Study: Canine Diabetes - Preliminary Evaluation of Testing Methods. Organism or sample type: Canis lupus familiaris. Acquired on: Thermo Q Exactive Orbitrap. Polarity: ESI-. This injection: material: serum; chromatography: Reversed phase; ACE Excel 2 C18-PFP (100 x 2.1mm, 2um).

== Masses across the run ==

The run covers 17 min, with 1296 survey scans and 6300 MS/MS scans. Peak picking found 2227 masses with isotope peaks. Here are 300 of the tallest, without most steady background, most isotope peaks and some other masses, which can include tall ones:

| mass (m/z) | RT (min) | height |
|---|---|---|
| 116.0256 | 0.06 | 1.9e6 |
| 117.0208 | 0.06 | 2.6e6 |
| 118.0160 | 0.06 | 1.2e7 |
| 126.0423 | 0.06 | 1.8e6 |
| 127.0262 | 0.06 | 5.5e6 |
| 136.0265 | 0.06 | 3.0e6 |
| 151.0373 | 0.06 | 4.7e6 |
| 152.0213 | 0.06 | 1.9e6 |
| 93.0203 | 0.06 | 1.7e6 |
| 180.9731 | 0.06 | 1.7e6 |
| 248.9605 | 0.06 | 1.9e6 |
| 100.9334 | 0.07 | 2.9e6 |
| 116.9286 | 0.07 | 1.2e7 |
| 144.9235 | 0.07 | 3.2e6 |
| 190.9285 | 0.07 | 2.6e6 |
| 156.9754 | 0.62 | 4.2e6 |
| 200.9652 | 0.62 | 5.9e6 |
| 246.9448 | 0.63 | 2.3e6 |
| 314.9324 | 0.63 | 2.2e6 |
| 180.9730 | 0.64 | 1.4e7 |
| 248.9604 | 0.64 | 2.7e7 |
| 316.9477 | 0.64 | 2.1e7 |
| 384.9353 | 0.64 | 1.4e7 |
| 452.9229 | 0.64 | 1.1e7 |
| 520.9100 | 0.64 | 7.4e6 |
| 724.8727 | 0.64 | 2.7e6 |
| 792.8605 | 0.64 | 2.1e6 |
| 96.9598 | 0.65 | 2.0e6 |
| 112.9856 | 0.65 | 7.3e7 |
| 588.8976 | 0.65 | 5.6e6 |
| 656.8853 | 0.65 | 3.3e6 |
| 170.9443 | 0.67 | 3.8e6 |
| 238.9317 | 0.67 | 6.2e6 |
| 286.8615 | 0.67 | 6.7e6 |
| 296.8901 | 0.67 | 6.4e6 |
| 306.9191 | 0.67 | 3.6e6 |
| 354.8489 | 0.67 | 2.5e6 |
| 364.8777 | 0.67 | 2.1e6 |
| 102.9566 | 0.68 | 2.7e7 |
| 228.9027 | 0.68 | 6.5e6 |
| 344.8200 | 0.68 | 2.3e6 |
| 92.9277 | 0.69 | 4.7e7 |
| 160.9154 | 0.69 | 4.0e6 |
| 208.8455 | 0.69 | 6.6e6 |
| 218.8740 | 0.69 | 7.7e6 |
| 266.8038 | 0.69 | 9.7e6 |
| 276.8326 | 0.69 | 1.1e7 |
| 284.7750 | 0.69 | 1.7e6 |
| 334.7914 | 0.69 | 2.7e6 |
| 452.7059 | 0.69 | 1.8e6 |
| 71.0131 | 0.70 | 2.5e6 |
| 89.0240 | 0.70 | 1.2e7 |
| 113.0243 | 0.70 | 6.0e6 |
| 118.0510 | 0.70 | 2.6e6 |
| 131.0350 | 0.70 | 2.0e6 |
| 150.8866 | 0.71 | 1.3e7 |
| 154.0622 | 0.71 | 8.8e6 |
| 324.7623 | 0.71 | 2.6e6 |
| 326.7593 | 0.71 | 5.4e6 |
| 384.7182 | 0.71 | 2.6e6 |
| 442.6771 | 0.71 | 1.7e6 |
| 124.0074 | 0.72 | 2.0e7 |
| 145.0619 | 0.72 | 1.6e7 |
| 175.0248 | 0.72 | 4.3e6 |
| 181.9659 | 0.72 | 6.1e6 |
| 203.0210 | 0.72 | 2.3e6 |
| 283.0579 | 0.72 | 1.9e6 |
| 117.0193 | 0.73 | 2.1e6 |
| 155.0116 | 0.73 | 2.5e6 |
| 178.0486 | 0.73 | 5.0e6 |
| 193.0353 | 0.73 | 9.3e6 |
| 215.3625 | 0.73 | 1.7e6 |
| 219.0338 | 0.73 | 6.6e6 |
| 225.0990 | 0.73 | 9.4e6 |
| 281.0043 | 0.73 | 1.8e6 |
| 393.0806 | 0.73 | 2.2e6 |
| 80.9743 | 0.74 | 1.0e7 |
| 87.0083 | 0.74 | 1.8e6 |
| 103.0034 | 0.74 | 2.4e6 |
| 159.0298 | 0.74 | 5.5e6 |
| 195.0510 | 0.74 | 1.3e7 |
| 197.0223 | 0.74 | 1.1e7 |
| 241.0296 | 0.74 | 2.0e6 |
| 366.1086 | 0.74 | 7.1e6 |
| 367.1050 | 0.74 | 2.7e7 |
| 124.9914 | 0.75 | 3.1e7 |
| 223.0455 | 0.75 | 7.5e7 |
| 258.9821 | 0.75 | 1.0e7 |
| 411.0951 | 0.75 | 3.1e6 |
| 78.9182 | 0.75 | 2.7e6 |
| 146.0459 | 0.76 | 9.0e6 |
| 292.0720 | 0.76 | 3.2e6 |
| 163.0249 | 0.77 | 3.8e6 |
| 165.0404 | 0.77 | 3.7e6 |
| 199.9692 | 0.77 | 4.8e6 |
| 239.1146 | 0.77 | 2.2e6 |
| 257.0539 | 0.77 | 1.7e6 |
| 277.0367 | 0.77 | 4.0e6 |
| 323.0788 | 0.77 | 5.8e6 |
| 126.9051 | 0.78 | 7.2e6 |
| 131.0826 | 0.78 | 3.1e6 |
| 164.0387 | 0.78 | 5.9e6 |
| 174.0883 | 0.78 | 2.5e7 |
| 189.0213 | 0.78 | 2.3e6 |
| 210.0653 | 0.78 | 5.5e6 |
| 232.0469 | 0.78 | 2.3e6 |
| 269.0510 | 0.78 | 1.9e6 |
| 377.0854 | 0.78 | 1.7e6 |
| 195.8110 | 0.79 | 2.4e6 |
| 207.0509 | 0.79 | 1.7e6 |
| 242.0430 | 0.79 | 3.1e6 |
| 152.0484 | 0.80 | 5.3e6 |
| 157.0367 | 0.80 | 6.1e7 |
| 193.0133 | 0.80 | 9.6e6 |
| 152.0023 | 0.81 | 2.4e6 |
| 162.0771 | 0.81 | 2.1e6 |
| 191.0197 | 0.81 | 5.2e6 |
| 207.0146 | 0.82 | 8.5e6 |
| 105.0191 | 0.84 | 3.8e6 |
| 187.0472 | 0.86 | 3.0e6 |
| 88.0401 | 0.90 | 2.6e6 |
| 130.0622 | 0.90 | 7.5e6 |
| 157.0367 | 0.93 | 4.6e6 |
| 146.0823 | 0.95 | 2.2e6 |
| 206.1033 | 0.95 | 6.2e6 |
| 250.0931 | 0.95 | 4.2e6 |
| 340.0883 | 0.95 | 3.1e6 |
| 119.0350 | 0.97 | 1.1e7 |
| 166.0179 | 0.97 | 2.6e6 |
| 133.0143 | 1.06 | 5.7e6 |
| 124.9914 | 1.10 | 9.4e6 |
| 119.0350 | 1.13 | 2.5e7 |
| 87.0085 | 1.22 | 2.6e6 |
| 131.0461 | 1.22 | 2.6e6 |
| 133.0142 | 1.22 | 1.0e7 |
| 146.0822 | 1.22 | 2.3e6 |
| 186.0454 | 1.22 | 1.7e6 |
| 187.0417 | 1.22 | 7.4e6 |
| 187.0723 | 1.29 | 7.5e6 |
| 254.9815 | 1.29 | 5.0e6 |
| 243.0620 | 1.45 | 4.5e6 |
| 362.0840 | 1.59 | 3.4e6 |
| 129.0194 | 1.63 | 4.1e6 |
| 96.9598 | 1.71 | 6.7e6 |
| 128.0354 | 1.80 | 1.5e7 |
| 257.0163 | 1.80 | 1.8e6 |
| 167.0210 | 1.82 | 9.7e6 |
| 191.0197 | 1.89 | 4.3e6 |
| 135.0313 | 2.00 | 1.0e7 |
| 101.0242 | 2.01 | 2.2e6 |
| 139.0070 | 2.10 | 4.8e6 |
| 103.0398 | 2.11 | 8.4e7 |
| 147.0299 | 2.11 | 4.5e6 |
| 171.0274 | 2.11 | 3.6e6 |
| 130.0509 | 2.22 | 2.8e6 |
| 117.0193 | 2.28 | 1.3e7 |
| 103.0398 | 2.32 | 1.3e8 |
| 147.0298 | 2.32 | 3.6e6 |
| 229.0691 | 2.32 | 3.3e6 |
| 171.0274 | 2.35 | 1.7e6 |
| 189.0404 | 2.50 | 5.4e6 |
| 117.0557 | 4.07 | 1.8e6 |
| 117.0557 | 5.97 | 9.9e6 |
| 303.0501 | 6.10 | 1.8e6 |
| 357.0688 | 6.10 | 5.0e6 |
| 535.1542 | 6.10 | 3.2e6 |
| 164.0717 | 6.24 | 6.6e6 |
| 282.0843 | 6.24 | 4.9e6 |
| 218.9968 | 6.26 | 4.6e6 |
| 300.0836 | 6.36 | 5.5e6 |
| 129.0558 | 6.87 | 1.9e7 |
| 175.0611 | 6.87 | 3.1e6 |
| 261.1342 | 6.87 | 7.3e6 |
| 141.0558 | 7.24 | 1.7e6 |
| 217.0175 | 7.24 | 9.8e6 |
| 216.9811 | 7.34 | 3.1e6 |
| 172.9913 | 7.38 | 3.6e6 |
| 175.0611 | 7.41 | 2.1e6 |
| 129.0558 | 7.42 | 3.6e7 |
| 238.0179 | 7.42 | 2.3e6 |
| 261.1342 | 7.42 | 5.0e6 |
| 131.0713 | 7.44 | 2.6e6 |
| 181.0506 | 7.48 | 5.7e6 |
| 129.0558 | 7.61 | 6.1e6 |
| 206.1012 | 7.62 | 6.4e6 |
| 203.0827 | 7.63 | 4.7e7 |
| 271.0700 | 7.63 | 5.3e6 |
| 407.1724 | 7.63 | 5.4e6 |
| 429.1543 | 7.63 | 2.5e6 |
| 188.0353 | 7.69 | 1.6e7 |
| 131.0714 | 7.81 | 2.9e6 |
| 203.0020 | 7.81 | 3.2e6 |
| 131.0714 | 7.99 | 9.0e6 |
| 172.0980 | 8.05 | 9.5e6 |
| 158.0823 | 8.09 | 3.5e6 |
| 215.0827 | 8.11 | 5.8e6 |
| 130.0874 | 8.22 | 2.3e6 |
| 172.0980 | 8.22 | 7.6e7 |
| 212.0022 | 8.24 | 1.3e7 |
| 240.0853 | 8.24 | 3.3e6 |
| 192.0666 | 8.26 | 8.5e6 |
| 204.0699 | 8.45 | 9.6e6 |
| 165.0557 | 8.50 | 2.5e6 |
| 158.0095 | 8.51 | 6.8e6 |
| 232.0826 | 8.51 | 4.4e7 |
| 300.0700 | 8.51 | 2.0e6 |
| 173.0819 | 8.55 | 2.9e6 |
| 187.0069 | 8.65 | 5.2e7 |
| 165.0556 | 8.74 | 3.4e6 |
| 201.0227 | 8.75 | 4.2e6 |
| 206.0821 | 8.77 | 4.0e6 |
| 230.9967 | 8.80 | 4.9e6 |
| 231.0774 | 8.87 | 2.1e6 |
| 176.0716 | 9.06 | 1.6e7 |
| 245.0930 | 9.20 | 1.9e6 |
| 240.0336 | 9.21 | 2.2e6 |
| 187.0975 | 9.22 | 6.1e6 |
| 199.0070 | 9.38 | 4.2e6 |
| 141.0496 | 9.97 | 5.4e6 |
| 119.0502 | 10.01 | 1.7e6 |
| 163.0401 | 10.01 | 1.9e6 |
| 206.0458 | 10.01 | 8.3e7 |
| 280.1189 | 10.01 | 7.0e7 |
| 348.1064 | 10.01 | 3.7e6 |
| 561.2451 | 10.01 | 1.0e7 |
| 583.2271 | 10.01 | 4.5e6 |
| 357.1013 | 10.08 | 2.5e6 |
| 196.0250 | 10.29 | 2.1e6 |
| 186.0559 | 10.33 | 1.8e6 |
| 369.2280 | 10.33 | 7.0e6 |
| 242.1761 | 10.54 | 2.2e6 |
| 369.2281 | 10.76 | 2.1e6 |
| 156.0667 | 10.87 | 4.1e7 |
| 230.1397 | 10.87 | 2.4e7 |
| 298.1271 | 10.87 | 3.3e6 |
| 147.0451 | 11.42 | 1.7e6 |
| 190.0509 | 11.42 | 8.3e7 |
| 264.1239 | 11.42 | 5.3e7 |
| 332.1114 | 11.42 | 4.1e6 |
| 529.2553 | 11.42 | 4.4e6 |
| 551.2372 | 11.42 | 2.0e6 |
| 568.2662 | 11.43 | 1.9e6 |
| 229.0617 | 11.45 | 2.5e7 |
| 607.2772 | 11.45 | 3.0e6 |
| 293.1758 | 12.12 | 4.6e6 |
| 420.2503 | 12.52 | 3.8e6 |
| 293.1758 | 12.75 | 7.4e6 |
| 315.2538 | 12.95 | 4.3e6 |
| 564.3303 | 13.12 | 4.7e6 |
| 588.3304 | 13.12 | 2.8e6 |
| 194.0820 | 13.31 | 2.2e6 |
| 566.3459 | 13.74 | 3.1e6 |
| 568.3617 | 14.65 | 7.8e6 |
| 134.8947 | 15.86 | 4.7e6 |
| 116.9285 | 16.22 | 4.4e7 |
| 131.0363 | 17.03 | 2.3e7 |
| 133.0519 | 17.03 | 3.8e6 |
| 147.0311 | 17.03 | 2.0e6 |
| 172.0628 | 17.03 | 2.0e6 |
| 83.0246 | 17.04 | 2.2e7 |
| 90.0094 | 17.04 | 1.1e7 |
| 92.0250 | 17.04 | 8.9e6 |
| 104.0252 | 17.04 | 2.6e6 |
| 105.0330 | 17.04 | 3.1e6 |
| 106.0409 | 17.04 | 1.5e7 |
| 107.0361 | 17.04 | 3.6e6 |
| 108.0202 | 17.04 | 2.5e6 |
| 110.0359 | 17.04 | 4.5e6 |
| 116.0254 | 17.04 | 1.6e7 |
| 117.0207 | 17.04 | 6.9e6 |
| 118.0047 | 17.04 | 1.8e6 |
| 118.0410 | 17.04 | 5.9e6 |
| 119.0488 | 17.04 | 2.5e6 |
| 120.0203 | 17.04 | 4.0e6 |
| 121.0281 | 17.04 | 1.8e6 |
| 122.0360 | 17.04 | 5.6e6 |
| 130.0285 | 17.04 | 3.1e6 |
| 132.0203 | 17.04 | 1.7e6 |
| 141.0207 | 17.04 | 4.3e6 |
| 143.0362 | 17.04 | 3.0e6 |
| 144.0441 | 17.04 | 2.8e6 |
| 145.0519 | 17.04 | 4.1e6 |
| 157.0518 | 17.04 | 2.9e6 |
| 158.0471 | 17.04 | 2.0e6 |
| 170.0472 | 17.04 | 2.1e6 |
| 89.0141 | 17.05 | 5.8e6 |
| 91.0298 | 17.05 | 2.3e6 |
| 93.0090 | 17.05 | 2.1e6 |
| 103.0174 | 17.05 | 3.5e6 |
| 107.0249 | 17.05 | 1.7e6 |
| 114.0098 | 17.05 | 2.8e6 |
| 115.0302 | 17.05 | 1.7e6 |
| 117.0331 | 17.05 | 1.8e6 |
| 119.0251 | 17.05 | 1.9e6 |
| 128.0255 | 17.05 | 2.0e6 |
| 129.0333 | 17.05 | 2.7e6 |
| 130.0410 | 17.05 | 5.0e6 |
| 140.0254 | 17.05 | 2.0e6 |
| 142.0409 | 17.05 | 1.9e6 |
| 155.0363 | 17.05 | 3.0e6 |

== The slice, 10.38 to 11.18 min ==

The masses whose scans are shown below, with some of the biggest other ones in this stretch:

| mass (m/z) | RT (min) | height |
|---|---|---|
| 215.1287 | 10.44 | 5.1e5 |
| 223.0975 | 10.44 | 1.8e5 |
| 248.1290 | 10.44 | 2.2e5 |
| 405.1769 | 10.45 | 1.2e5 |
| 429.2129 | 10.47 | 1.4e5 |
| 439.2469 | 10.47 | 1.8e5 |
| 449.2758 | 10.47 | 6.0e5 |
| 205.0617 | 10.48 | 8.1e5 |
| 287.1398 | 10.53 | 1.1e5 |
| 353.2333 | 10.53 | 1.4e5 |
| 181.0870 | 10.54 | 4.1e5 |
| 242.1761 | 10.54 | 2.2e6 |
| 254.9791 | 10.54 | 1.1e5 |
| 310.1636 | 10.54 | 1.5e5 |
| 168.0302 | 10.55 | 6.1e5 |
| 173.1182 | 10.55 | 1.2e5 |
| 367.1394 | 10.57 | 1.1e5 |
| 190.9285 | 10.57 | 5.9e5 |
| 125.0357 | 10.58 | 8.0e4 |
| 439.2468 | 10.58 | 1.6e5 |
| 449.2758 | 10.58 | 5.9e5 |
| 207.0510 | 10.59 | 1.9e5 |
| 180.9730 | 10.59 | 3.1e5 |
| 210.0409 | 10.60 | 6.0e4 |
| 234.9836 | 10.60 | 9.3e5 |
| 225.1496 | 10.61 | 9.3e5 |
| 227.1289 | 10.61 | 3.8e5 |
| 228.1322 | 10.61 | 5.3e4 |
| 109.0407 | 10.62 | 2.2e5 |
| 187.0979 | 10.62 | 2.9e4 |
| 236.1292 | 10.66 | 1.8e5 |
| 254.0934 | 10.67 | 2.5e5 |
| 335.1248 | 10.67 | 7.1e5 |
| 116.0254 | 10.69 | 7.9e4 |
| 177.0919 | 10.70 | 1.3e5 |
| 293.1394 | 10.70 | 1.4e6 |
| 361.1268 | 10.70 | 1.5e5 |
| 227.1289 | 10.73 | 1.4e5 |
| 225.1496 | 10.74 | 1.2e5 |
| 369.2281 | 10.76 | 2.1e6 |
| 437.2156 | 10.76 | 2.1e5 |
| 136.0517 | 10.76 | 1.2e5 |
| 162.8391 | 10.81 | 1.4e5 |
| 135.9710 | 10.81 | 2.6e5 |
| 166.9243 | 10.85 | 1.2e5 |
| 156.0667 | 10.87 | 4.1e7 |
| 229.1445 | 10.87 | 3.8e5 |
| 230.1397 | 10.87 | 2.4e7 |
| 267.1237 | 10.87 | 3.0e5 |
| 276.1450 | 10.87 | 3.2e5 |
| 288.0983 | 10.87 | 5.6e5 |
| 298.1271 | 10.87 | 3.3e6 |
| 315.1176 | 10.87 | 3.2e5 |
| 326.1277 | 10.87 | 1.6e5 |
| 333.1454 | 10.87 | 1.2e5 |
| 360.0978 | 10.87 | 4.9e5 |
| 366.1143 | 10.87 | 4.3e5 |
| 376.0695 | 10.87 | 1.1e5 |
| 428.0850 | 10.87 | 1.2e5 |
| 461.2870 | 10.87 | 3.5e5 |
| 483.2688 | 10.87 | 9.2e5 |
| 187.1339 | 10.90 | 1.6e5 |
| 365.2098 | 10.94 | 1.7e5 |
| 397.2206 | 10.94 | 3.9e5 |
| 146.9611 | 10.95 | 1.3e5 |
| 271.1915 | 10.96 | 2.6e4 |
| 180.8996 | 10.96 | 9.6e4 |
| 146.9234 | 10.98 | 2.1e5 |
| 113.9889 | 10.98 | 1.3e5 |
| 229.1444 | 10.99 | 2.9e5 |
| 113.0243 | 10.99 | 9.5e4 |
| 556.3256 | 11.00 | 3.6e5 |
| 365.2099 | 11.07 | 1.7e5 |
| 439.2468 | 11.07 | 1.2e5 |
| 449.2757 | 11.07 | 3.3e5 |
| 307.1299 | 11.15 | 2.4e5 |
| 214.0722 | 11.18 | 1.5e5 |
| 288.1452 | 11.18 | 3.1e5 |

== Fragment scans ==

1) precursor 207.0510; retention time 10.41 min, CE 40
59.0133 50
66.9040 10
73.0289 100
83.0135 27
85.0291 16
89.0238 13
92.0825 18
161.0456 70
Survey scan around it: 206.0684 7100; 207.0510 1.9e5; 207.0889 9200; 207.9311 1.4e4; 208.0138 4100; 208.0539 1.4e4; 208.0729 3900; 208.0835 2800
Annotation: Composition C7H11O7-; not identified further.
Peak formulas, by exact mass: m/z 161.0456 C6H9O5- (CH2O2 lost); m/z 89.0238 C3H5O3-; m/z 85.0291 C4H5O2-; m/z 83.0135 C4H3O2-; m/z 73.0289 C3H5O2-; m/z 59.0133 C2H3O2-

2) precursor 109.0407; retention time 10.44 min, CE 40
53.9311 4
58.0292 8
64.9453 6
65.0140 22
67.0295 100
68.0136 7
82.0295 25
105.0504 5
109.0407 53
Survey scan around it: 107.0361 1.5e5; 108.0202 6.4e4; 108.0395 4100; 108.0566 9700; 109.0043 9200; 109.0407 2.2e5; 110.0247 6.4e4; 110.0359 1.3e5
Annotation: C5H5N2O-; most likely C5H6N2O as [M-H]-. No structure assigned.
Peak formulas, by exact mass: m/z 109.0407 precursor; m/z 82.0295 C4H4NO- (HCN lost); m/z 68.0136 C3H2NO- (C2H3N lost); m/z 67.0295 C3H3N2- (C2H2O lost); m/z 65.0140 C3HN2- (C2H4O lost)
Candidates for C5H6N2O [M-H]-, with the chance of each: N-[(Z)-2-cyanoethenyl]acetamide, CC(=O)NC=CC#N: 30%; N-(1-cyanoethenyl)acetamide, C=C(C#N)NC(C)=O: 12%; 1-Acetylimidazole, CC(=O)n1ccnc1: 4%; something else: 54%

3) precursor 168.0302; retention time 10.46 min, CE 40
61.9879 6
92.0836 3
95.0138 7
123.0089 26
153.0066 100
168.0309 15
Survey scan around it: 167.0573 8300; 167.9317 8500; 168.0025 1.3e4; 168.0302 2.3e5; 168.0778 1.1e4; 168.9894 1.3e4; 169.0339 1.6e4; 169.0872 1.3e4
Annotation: C7H6NO4-; most likely C7H7NO4 as [M-H]-. No structure assigned.
Peak formulas, by exact mass: m/z 168.0309 precursor; m/z 95.0138 C5H3O2- (C2H3NO2 lost)
Candidates for C7H7NO4 [M-H]-, with the chance of each: 2-Methoxy-4-nitrophenol, COc1cc([N+](=O)[O-])ccc1O: 8%; 2-Methoxy-5-nitrophenol, COc1ccc([N+](=O)[O-])cc1O: 7%; something else: 85%

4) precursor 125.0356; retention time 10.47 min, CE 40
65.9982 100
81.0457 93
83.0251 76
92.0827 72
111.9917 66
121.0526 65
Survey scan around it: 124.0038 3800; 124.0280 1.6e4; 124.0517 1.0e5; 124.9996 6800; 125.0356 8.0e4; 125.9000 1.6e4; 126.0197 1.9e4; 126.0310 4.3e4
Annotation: C5H5N2O2-; most likely C5H6N2O2 as [M-H]-. No structure assigned.
Peak formulas, by exact mass: m/z 83.0251 C3H3N2O- (C2H2O lost); m/z 81.0457 C4H5N2- (CO2 lost); m/z 65.9982 C3NO- (C2H5NO lost)
Candidates for C5H6N2O2 [M-H]-, with the chance of each: 5-methyl-1H-pyrazole-3-carboxylic acid, Cc1cc(C(=O)O)n[nH]1: 32%; something else: 68%

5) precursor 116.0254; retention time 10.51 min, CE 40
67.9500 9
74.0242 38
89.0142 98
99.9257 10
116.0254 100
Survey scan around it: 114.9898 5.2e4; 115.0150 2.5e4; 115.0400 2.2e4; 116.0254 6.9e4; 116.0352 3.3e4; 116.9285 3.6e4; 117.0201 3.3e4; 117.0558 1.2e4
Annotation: C6H2N3-; most likely C6H3N3 as [M-H]-. No structure assigned.
Candidates for C6H3N3 [M-H]-, with the chance of each: prop-1-ene-1,1,3-tricarbonitrile, N#CCC=C(C#N)C#N: 11%; 1H-pyrrole-3,4-dicarbonitrile, N#Cc1c[nH]cc1C#N: 4%; 1H-pyrrole-2,3-dicarbonitrile, N#Cc1cc[nH]c1C#N: 3%; something else: 82%

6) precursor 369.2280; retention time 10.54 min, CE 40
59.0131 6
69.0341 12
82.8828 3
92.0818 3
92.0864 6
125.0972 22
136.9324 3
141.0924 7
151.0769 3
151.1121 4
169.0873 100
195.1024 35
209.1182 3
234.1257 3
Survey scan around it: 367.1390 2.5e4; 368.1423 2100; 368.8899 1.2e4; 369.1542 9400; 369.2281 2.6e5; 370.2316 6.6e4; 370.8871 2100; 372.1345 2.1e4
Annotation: [M-H]- of TXB2 (C20H34O6); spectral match. C(CCCC)C(O)C=CC1OC(O)CC(O)C1CC=CCCCC(=O)O A positional isomer or stereoisomer could give the same spectrum. (Fatty Acyls).
Peak formulas, by exact mass: m/z 195.1024 C11H15O3-; m/z 169.0873 C9H13O3-; m/z 151.1121 C10H15O-; m/z 151.0769 C9H11O2-; m/z 141.0924 C8H13O2-; m/z 125.0972 C8H13O- (piece *C=CC(O)CCCCC); m/z 69.0341 C4H5O-; m/z 59.0131 C2H3O2- acetate or sugar cross-ring ion

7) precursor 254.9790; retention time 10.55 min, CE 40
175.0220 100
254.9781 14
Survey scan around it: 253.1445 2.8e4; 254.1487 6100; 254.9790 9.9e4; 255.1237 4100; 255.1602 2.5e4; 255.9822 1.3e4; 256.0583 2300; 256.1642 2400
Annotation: C10H7O4S2-; most likely C10H8O4S2 as [M-H]-. No structure assigned. Likely class: Naphthalenes.
Peak formulas, by exact mass: m/z 254.9781 precursor; m/z 175.0220 C10H7OS- (SO3 lost)

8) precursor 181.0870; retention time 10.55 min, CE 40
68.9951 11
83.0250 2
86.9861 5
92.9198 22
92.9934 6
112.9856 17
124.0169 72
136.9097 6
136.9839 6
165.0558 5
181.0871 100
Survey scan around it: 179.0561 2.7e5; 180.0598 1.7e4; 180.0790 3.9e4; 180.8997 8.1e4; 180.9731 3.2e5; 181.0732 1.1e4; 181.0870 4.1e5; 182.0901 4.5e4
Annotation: C10H13O3-; most likely C10H14O3 as [M-H]-. No structure assigned. Likely class: Benzene and substituted derivatives.
Peak formulas, by exact mass: m/z 181.0871 precursor; m/z 165.0558 C9H9O3- (CH4 lost); m/z 124.0169 C6H4O3-•

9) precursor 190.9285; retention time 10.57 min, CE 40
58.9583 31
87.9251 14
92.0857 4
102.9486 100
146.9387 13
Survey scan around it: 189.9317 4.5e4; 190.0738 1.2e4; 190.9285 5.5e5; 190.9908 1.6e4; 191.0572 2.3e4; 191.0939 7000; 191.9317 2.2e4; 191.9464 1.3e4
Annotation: Reads as inorganic or metal-containing ion.

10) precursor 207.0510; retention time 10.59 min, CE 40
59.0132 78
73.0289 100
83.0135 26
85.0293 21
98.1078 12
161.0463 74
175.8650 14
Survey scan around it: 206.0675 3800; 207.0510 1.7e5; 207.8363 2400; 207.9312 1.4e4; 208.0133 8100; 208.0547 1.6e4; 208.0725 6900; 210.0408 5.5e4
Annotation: Composition C7H11O7-; not identified further.
Peak formulas, by exact mass: m/z 161.0463 C6H9O5- (CH2O2 lost); m/z 85.0293 C4H5O2-; m/z 83.0135 C4H3O2-; m/z 73.0289 C3H5O2-; m/z 59.0132 C2H3O2-

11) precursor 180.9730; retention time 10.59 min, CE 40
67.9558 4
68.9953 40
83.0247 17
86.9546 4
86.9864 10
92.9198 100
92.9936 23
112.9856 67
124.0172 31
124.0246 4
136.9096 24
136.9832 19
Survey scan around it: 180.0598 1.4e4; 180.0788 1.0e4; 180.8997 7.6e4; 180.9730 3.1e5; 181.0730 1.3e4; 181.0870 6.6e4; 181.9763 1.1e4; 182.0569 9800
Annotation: Composition C3HF3NaO4-; not identified further. This ion alone may not settle the call.

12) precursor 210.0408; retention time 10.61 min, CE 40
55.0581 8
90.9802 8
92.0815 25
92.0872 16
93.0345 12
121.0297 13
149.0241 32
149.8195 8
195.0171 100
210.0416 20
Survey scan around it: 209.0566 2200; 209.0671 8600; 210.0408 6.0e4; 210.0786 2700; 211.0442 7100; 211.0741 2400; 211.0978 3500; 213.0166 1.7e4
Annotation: C9H8NO5-; most likely C9H9NO5 as [M-H]-. No structure assigned.
Peak formulas, by exact mass: m/z 210.0416 precursor; m/z 195.0171 C8H5NO5-•; m/z 149.0241 C8H5O3- (CH3NO2 lost); m/z 121.0297 C7H5O2- (C2H3NO3 lost); m/z 93.0345 C6H5O-
Candidates for C9H9NO5 [M-H]-, with the chance of each: 3-methoxy-5-[(E)-2-nitroethenyl]benzene-1,2-diol, COc1cc(C=C[N+](=O)[O-])cc(O)c1O: 43%; Nitroapocynin, COc1cc(C(C)=O)cc([N+](=O)[O-])c1O: 5%; something else: 52%

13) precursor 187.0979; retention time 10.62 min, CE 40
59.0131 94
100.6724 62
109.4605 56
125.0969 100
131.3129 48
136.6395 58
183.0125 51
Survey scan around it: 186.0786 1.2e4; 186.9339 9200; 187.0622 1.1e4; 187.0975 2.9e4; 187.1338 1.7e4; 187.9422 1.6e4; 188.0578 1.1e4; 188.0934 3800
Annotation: Composition C9H15O4-; not identified further. Much of the strong signal is not assigned to this ion. The spectrum may be mixed.

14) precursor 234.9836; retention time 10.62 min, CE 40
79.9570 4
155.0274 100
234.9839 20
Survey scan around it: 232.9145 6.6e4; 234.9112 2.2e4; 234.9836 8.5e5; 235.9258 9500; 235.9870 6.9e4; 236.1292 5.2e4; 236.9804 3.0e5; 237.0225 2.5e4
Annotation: C8H8ClO4S-; most likely C8H9ClO4S as [M-H]-. No structure assigned. Likely class: Organic sulfuric acids and derivatives.
Peak formulas, by exact mass: m/z 234.9839 precursor; m/z 155.0274 C8H8ClO- (SO3 lost)

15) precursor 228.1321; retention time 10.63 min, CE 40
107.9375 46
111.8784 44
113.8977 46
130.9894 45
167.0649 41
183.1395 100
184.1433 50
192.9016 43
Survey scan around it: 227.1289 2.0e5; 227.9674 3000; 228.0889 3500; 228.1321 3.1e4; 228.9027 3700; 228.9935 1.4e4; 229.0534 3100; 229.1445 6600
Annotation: Composition C12H19O4-; not identified further. The selected precursor is its M+1 isotope peak.

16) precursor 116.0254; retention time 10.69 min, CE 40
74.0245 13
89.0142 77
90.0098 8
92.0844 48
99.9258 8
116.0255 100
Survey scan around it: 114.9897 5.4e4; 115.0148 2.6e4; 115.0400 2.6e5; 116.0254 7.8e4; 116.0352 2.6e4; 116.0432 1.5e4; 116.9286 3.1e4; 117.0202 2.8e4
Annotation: C6H2N3-; most likely C6H3N3 as [M-H]-. No structure assigned.
Peak formulas, by exact mass: m/z 116.0255 precursor; m/z 90.0098 C4N3- (C2H2 lost)
Candidates for C6H3N3 [M-H]-, with the chance of each: prop-1-ene-1,1,3-tricarbonitrile, N#CCC=C(C#N)C#N: 10%; 1H-pyrrole-3,4-dicarbonitrile, N#Cc1c[nH]cc1C#N: 4%; 1H-pyrrole-2,3-dicarbonitrile, N#Cc1cc[nH]c1C#N: 3%; something else: 83%

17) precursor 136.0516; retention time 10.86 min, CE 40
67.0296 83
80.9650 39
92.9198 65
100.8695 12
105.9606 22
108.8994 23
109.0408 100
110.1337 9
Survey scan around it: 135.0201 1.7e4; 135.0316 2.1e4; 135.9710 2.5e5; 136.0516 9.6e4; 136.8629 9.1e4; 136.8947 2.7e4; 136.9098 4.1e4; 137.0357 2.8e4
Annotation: C6H6N3O-; most likely C6H7N3O as [M-H]-. No structure assigned. The spectrum may be mixed.
Peak formulas, by exact mass: m/z 109.0408 C5H5N2O- (HCN lost); m/z 67.0296 C3H3N2- (C3H3NO lost)

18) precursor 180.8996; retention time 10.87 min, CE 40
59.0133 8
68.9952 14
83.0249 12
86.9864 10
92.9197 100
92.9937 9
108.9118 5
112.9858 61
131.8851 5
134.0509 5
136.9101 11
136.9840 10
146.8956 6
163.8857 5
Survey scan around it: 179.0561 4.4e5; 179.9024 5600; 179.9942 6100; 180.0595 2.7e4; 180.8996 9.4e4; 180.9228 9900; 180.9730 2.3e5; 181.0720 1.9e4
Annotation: Reads as inorganic or metal-containing ion. The spectrum may be mixed.

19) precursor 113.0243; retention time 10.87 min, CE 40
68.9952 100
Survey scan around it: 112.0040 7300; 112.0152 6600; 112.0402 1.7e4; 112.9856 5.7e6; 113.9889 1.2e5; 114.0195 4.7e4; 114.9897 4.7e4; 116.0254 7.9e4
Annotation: C5H5O3-; most likely C5H6O3 as [M-H]-. No structure assigned. Much of the strong signal is not assigned to this ion. The spectrum may be mixed.

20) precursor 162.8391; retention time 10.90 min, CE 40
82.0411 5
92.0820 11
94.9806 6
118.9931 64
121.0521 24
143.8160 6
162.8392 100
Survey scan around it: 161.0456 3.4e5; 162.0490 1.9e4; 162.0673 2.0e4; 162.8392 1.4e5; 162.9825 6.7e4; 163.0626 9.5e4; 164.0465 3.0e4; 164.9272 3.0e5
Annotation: No confident match or formula. The spectrum may be mixed.

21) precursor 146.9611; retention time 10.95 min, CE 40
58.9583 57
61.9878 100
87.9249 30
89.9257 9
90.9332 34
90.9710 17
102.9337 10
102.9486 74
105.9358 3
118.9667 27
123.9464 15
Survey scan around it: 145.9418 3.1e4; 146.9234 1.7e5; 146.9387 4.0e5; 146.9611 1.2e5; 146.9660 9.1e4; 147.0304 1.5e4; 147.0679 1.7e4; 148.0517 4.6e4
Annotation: Reads as inorganic or metal-containing ion. The spectrum may be mixed.

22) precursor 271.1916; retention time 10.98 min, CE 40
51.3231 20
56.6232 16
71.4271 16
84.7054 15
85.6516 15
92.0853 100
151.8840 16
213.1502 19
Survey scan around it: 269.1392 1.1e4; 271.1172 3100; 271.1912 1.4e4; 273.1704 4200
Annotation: Composition C15H27O4-; not identified further. Much of the strong signal is not assigned to this ion.

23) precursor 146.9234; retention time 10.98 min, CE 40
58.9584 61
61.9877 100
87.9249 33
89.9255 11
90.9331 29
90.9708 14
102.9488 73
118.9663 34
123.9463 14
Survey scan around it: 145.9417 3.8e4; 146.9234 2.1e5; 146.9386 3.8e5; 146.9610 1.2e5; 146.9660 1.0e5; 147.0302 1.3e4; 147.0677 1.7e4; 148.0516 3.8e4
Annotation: Reads as inorganic or metal-containing ion. The spectrum may be mixed.

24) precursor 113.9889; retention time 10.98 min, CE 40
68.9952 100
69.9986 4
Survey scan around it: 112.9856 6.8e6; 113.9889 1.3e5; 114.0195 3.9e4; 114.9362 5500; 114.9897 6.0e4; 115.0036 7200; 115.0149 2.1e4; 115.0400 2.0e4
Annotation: [M-H]- of C2HF3O2, probably Trifluoroacetic acid, O=C(O)C(F)(F)F. Likely class: Carboxylic acids and derivatives. The selected precursor is its M+1 isotope peak.

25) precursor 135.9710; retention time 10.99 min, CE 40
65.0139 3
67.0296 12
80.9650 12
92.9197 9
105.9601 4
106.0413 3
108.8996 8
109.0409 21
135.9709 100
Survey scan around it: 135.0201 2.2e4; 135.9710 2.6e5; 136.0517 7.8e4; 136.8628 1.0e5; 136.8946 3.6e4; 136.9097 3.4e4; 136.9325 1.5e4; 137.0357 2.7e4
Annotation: C2H2NO4S-; most likely C2H3NO4S as [M-H]-. No structure assigned.

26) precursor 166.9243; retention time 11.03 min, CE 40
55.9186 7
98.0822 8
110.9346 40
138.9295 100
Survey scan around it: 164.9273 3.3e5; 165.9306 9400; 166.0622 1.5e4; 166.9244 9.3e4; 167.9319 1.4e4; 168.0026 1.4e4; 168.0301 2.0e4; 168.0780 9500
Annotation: Reads as inorganic or metal-containing ion.

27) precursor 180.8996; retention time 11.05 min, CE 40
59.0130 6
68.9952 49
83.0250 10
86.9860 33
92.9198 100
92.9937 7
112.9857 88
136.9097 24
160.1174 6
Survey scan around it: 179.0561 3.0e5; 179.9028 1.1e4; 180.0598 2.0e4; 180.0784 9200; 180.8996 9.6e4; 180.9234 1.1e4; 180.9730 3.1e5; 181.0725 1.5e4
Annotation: Reads as inorganic or metal-containing ion. The spectrum may be mixed.

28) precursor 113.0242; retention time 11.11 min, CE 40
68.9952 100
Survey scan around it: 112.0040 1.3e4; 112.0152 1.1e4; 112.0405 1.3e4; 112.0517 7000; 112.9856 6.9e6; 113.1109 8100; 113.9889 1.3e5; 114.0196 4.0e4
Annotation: C5H5O3-; most likely C5H6O3 as [M-H]-. No structure assigned. Much of the strong signal is not assigned to this ion. The spectrum may be mixed.

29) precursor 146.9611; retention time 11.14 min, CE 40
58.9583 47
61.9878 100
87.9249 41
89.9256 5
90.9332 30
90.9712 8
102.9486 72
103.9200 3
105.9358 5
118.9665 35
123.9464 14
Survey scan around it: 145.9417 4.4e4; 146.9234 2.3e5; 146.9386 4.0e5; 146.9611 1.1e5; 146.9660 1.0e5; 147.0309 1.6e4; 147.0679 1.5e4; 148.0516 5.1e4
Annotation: Reads as inorganic or metal-containing ion. The spectrum may be mixed.

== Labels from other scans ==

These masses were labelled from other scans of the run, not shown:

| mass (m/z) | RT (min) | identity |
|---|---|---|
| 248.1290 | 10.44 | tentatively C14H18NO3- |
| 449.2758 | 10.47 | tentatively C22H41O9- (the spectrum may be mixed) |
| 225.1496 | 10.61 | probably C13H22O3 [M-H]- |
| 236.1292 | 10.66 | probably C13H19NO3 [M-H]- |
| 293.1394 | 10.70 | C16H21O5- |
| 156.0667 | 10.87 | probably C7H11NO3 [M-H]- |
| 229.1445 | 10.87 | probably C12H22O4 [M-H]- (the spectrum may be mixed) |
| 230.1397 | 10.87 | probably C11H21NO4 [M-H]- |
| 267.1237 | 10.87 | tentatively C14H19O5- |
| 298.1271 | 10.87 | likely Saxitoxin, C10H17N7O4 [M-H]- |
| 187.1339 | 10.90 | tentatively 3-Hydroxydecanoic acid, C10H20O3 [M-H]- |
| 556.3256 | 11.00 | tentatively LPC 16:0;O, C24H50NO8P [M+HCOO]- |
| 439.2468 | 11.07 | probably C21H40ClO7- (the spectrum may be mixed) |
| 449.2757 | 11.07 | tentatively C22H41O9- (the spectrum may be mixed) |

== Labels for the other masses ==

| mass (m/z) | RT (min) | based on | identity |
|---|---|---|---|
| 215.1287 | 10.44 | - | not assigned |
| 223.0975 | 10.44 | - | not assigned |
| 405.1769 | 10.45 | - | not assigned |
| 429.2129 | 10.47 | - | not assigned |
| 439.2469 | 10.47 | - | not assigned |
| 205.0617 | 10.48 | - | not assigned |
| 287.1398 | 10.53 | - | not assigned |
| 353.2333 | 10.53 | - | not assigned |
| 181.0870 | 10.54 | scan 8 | probably C10H14O3 [M-H]- |
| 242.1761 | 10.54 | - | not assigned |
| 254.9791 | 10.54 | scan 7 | probably C10H8O4S2 [M-H]- |
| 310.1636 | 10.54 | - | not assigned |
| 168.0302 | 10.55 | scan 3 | probably C7H7NO4 [M-H]- |
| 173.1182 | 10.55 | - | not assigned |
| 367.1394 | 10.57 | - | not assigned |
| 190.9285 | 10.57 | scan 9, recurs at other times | probably an inorganic or metal-containing ion (perhaps background, or a peak's tail) |
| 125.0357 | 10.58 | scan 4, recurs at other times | probably C5H6N2O2 [M-H]- (perhaps background, or a peak's tail) |
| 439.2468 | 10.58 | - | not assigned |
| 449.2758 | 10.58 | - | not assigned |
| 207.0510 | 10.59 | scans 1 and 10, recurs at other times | C7H11O7- (perhaps background, or a peak's tail) |
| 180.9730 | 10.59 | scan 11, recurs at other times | probably C3HF3NaO4- (perhaps background, or a peak's tail) |
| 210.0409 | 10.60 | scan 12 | probably C9H9NO5 [M-H]- |
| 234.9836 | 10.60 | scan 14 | probably C8H9ClO4S [M-H]- |
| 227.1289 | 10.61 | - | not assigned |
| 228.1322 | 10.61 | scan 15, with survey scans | probably an isotope peak of 227.1289 |
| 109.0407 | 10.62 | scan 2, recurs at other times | probably C5H6N2O [M-H]- (perhaps background, or a peak's tail) |
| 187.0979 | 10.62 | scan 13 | probably C9H15O4- (the spectrum may be mixed) |
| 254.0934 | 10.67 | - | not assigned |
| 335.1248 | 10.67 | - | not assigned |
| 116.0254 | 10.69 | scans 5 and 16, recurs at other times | probably C6H3N3 [M-H]- (perhaps background, or a peak's tail) |
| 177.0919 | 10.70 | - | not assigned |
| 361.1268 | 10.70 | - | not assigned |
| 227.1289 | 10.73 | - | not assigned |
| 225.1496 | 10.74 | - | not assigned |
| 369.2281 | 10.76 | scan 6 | putatively TXB2, C20H34O6 [M-H]- |
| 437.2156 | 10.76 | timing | probably [M-H+HCOONa]- of the molecule that gives 369.2281 (putatively TXB2) |
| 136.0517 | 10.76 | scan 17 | probably C6H7N3O [M-H]- (the spectrum may be mixed) |
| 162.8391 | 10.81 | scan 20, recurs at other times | not assigned (perhaps background, or a peak's tail) |
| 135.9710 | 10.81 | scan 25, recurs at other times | probably C2H3NO4S [M-H]- (perhaps background, or a peak's tail) |
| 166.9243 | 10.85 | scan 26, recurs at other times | probably an inorganic or metal-containing ion (perhaps background, or a peak's tail) |
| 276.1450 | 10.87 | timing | probably [M+HCOO]- of the molecule that gives 230.1397 (C11H21NO4) |
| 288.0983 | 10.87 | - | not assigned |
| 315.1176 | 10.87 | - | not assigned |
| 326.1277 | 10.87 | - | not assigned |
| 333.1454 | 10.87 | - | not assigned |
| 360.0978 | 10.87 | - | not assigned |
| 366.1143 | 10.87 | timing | probably [M-H+HCOONa]- of the molecule that gives 298.1271 (likely Saxitoxin) |
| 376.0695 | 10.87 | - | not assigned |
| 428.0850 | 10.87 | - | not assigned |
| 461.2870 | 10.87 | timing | probably [2M-H]- of the molecule that gives 230.1397 (C11H21NO4) |
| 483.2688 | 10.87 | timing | probably [2M+Na-2H]- of the molecule that gives 230.1397 (C11H21NO4) |
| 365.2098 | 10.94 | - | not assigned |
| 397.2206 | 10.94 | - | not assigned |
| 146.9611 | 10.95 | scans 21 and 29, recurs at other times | probably an inorganic or metal-containing ion (perhaps background, or a peak's tail) |
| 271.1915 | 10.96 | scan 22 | probably C15H27O4- (the spectrum may be mixed) |
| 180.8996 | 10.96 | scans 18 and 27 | probably an inorganic or metal-containing ion |
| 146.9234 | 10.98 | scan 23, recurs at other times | probably an inorganic or metal-containing ion (perhaps background, or a peak's tail) |
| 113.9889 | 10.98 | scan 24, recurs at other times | perhaps an isotope peak of C2F3O2- (perhaps background, or a peak's tail) |
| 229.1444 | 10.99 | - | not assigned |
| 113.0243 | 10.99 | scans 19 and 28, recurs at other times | probably C5H6O3 [M-H]- (the spectrum may be mixed) (perhaps background, or a peak's tail) |
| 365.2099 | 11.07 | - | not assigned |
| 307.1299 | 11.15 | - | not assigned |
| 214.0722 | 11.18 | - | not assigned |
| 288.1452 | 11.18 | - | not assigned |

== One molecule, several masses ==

- At 10.76 min, 2 masses probably come from one molecule, putatively TXB2 (C20H34O6): 369.2281 [M-H]- and 437.2156 [M-H+HCOONa]-.
- At 10.87 min, 2 masses probably come from one molecule, likely Saxitoxin (C10H17N7O4): 298.1271 [M-H]- and 366.1143 [M-H+HCOONa]-.
- At 10.87 min, 4 masses probably come from one molecule, C11H21NO4: 230.1397 [M-H]-, 276.1450 [M+HCOO]-, 461.2870 [2M-H]- and 483.2688 [2M+Na-2H]-.